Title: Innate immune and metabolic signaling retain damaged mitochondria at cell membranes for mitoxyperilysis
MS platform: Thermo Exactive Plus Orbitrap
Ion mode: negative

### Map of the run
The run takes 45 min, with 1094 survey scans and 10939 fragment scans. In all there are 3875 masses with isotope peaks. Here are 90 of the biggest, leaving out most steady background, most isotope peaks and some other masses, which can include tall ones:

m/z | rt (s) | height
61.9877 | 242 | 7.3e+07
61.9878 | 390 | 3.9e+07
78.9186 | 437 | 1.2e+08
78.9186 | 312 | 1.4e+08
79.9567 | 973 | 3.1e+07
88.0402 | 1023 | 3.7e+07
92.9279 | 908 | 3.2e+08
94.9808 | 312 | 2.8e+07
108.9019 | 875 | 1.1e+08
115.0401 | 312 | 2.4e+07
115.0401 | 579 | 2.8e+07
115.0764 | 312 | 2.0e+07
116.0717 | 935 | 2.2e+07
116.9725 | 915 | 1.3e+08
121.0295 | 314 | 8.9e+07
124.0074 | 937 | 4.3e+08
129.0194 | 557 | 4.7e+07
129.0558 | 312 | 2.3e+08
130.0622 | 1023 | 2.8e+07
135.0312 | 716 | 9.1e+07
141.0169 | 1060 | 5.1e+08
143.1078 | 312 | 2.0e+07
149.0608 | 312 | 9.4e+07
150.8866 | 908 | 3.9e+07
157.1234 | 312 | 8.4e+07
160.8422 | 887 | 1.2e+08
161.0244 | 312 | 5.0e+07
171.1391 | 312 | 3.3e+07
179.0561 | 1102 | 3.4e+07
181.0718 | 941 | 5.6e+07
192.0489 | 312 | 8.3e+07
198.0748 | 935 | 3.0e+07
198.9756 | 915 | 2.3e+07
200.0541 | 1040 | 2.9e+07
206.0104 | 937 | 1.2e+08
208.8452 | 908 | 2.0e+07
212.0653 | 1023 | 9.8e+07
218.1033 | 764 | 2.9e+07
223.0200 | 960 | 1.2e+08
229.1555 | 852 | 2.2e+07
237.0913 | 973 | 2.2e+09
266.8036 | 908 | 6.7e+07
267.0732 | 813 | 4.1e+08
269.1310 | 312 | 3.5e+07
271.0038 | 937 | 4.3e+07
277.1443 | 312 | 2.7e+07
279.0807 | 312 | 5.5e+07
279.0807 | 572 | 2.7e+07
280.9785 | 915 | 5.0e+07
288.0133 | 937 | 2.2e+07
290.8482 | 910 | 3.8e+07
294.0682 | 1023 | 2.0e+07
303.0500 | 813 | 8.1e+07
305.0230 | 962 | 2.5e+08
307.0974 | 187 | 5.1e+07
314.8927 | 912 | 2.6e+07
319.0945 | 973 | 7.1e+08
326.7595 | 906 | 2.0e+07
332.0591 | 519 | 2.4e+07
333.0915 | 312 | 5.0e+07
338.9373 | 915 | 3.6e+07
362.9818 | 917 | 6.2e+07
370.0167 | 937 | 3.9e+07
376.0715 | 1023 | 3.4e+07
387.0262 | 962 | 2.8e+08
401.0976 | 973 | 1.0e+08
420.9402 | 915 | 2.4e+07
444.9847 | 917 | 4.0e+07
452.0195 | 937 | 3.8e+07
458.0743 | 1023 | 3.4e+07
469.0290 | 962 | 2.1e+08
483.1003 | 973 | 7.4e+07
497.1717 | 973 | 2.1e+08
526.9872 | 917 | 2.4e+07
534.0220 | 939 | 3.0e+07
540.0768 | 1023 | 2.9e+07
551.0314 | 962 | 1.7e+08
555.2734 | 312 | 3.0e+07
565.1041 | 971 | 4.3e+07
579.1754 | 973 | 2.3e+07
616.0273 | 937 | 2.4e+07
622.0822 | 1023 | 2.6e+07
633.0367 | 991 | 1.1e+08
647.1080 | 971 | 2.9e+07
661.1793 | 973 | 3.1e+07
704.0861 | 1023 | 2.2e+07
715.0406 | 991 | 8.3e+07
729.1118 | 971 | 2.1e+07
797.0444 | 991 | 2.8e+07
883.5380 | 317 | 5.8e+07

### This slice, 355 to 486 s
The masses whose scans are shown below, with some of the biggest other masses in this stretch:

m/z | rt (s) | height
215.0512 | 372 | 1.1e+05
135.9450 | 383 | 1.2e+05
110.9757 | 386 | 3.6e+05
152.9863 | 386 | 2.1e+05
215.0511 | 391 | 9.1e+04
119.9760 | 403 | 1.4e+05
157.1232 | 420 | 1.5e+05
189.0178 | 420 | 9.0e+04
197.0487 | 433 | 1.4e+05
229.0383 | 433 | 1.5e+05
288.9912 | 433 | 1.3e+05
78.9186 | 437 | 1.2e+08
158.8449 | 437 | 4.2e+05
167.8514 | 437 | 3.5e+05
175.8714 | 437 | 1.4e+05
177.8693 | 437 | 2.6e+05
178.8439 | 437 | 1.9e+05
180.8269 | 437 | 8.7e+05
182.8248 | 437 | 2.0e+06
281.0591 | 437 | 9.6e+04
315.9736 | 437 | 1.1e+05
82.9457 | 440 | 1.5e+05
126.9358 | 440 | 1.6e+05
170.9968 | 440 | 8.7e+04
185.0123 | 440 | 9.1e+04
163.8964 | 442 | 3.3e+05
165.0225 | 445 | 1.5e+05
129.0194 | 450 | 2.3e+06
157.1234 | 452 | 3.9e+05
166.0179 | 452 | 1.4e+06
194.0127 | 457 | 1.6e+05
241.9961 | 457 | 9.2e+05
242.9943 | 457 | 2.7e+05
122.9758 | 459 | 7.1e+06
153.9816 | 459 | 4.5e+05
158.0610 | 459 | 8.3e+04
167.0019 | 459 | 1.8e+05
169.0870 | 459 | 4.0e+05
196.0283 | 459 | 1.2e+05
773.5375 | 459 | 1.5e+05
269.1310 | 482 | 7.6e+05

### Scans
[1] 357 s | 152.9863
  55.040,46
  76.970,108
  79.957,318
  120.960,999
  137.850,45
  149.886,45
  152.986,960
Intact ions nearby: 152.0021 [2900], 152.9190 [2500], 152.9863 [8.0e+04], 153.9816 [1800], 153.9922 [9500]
Tentatively 2-methoxy-2-oxoethanesulfonic acid, COC(=O)CS(=O)(=O)O (C3H6O5S, [M-H]-). Estimated probability 0.53. Class: Organic sulfonic acids and derivatives.
Structure candidates for C3H6O5S [M-H]-, most likely first:
  2-methoxy-2-oxoethanesulfonic acid, COC(=O)CS(=O)(=O)O, p=53%
  other, p=47%
Peaks:
  76.970: CHO2S- loss of C2H4O3
  120.960: C2HO4S- loss of CH4O
  152.986: C3H5O5S- precursor

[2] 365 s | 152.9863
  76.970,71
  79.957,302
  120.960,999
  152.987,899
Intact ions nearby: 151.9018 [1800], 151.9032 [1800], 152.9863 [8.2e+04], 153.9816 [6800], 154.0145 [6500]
Tentatively 2-methoxy-2-oxoethanesulfonic acid, COC(=O)CS(=O)(=O)O (C3H6O5S, [M-H]-). Estimated probability 0.54.
Structure candidates for C3H6O5S [M-H]-, most likely first:
  2-methoxy-2-oxoethanesulfonic acid, COC(=O)CS(=O)(=O)O, p=54%
  other, p=46%
Peaks:
  76.970: CHO2S- loss of C2H4O3
  120.960: C2HO4S- loss of CH4O
  152.987: C3H5O5S- precursor

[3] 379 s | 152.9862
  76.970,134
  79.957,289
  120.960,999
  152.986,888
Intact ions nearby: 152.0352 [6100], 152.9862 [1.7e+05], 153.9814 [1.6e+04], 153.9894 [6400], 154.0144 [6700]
Tentatively 2-methoxy-2-oxoethanesulfonic acid, COC(=O)CS(=O)(=O)O (C3H6O5S, [M-H]-). Estimated probability 0.54. Class: Organic sulfonic acids and derivatives.
Structure candidates for C3H6O5S [M-H]-, most likely first:
  2-methoxy-2-oxoethanesulfonic acid, COC(=O)CS(=O)(=O)O, p=54%
  other, p=46%
Peaks:
  76.970: CHO2S- loss of C2H4O3
  120.960: C2HO4S- loss of CH4O
  152.986: C3H5O5S- precursor

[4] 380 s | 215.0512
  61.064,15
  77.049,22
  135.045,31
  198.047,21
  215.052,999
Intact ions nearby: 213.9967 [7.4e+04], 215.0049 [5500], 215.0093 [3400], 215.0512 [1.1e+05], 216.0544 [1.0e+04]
Reads as inorganic or metal-containing ion. A better scan would help confirm this. Estimated probability 0.78.

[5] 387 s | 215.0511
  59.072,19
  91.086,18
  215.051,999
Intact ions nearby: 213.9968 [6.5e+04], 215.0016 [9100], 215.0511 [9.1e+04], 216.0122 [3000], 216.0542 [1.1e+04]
Reads as inorganic or metal-containing ion. A better scan would help confirm this. Estimated probability 0.78.

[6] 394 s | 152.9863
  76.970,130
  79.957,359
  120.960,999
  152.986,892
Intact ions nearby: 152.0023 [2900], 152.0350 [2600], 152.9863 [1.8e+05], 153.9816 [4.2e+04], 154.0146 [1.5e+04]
Tentatively 2-methoxy-2-oxoethanesulfonic acid, COC(=O)CS(=O)(=O)O (C3H6O5S, [M-H]-). Estimated probability 0.54. Class: Organic sulfonic acids and derivatives.
Structure candidates for C3H6O5S [M-H]-, most likely first:
  2-methoxy-2-oxoethanesulfonic acid, COC(=O)CS(=O)(=O)O, p=54%
  other, p=46%
Peaks:
  76.970: CHO2S- loss of C2H4O3
  120.960: C2HO4S- loss of CH4O
  152.986: C3H5O5S- precursor

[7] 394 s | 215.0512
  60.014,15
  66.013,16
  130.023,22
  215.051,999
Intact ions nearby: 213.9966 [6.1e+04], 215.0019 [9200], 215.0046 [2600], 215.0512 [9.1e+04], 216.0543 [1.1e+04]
Reads as inorganic or metal-containing ion. A better scan would help confirm this. Estimated probability 0.78.

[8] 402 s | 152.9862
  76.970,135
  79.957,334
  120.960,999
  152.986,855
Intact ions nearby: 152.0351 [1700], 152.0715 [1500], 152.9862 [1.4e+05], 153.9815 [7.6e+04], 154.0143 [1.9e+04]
Tentatively 2-methoxy-2-oxoethanesulfonic acid, COC(=O)CS(=O)(=O)O (C3H6O5S, [M-H]-). Estimated probability 0.54.
Structure candidates for C3H6O5S [M-H]-, most likely first:
  2-methoxy-2-oxoethanesulfonic acid, COC(=O)CS(=O)(=O)O, p=54%
  other, p=46%
Peaks:
  76.970: CHO2S- loss of C2H4O3
  120.960: C2HO4S- loss of CH4O
  152.986: C3H5O5S- precursor

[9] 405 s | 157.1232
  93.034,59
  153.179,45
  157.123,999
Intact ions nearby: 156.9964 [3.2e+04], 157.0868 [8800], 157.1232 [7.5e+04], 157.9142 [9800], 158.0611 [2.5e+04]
Ion formula probably C9H17O2-. A better scan would help confirm this.

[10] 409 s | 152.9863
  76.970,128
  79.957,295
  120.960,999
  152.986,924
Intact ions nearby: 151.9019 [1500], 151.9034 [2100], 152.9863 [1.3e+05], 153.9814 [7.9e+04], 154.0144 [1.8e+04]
Tentatively 2-methoxy-2-oxoethanesulfonic acid, COC(=O)CS(=O)(=O)O (C3H6O5S, [M-H]-). Estimated probability 0.54. Class: Organic sulfonic acids and derivatives.
Structure candidates for C3H6O5S [M-H]-, most likely first:
  2-methoxy-2-oxoethanesulfonic acid, COC(=O)CS(=O)(=O)O, p=54%
  other, p=46%
Peaks:
  76.970: CHO2S- loss of C2H4O3
  120.960: C2HO4S- loss of CH4O
  152.986: C3H5O5S- precursor

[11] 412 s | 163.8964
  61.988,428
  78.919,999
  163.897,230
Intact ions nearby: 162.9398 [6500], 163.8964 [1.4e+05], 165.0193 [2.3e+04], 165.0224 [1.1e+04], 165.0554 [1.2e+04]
Reads as inorganic or metal-containing ion. Estimated probability 0.65.

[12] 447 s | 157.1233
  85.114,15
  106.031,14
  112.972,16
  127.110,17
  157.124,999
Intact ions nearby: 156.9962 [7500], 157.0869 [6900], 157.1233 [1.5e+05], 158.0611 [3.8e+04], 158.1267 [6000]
Ion C9H17O2-, likely [M-H]- of C9H18O2; structure open.

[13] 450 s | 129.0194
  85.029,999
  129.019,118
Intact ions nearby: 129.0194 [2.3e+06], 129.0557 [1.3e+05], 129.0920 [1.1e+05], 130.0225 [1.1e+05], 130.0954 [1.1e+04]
Ion C5H5O4-, likely [M-H]- of C5H6O4; structure open. Estimated probability 0.91.
Structure candidates for C5H6O4 [M-H]-, most likely first:
  Itaconic acid, C=C(CC(=O)O)C(=O)O, p=12%
  3-(oxiran-2-yl)-3-oxopropanoic acid, O=C(O)CC(=O)C1CO1, p=3%
  other, p=85%
Peaks:
  85.029: C4H5O2- loss of CO2
  129.019: C5H5O4- precursor

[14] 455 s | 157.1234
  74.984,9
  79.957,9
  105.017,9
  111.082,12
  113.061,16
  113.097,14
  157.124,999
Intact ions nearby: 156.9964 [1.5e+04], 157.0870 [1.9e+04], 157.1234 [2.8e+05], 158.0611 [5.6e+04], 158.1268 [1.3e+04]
Ion C9H17O2-, likely [M-H]- of C9H18O2; structure open. Estimated probability 0.88.
Structure candidates for C9H18O2 [M-H]-, most likely first:
  3,5,5-trimethyl-hexanoic acid, CC(CC(=O)O)CC(C)(C)C, p=29%
  3-ethyl-2,3-dimethylpentanoic acid, CCC(C)(CC)C(C)C(=O)O, p=7%
  other, p=64%
Peaks:
  111.082: C7H11O- loss of C2H6O
  113.061: C6H9O2- loss of C3H8
  113.097: C7H13O- loss of C2H4O
  157.124: C9H17O2- precursor

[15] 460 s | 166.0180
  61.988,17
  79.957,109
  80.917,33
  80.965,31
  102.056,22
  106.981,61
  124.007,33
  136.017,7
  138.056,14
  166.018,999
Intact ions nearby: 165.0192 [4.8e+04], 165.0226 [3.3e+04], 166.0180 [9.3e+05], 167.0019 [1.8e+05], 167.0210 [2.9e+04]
Ion formula C4H8NO4S-; adduct and structure open. Estimated probability 0.98. Class: Organic sulfonic acids and derivatives.
Peaks:
  80.965: HO3S- loss of C4H7NO
  102.056: C4H8NO2- loss of O2S
  106.981: C2H3O3S- loss of C2H5NO
  124.007: C2H6NO3S- loss of C2H2O
  166.018: C4H8NO4S- precursor

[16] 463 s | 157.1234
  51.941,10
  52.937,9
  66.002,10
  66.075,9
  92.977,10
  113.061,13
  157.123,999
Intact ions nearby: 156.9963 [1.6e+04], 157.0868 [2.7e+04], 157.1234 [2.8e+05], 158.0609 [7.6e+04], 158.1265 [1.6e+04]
Ion C9H17O2-, likely [M-H]- of C9H18O2; structure open.

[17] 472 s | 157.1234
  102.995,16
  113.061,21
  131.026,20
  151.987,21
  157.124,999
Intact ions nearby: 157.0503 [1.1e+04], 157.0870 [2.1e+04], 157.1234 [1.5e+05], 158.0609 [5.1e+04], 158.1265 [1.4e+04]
Ion formula probably C9H17O2-.

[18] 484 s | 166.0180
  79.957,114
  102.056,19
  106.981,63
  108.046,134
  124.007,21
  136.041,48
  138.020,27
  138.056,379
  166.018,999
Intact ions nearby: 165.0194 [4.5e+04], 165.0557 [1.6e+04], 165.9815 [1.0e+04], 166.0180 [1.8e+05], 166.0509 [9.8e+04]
Ion formula C4H8NO4S-; adduct and structure open.

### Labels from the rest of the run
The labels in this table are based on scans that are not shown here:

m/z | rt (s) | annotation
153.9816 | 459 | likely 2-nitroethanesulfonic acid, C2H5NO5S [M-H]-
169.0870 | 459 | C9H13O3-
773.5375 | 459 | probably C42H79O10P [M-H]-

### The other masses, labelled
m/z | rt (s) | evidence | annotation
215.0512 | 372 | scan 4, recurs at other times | probably an inorganic or metal-containing ion (perhaps background, or a peak's tail)
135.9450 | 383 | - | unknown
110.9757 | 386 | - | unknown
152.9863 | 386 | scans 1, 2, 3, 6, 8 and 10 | tentatively 2-methoxy-2-oxoethanesulfonic acid, C3H6O5S [M-H]-
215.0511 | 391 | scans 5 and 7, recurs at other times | probably an inorganic or metal-containing ion (perhaps background, or a peak's tail)
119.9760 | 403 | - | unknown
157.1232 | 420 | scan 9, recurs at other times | tentatively C9H17O2- (perhaps background, or a peak's tail)
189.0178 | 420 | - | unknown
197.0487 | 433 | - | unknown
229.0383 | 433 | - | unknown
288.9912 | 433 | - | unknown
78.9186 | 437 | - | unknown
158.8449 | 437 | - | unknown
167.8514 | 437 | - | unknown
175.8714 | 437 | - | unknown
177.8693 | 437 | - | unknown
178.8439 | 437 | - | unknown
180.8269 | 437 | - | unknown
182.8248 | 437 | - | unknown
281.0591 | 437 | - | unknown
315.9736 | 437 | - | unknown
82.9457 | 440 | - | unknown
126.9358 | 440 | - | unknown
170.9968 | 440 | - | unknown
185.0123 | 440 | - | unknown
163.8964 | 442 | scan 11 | probably an inorganic or metal-containing ion
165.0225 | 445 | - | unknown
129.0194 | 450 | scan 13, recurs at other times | probably C5H6O4 [M-H]- (perhaps background, or a peak's tail)
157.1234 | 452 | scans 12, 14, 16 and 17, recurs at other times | probably C9H18O2 [M-H]- (perhaps background, or a peak's tail)
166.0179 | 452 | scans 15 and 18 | C4H8NO4S-
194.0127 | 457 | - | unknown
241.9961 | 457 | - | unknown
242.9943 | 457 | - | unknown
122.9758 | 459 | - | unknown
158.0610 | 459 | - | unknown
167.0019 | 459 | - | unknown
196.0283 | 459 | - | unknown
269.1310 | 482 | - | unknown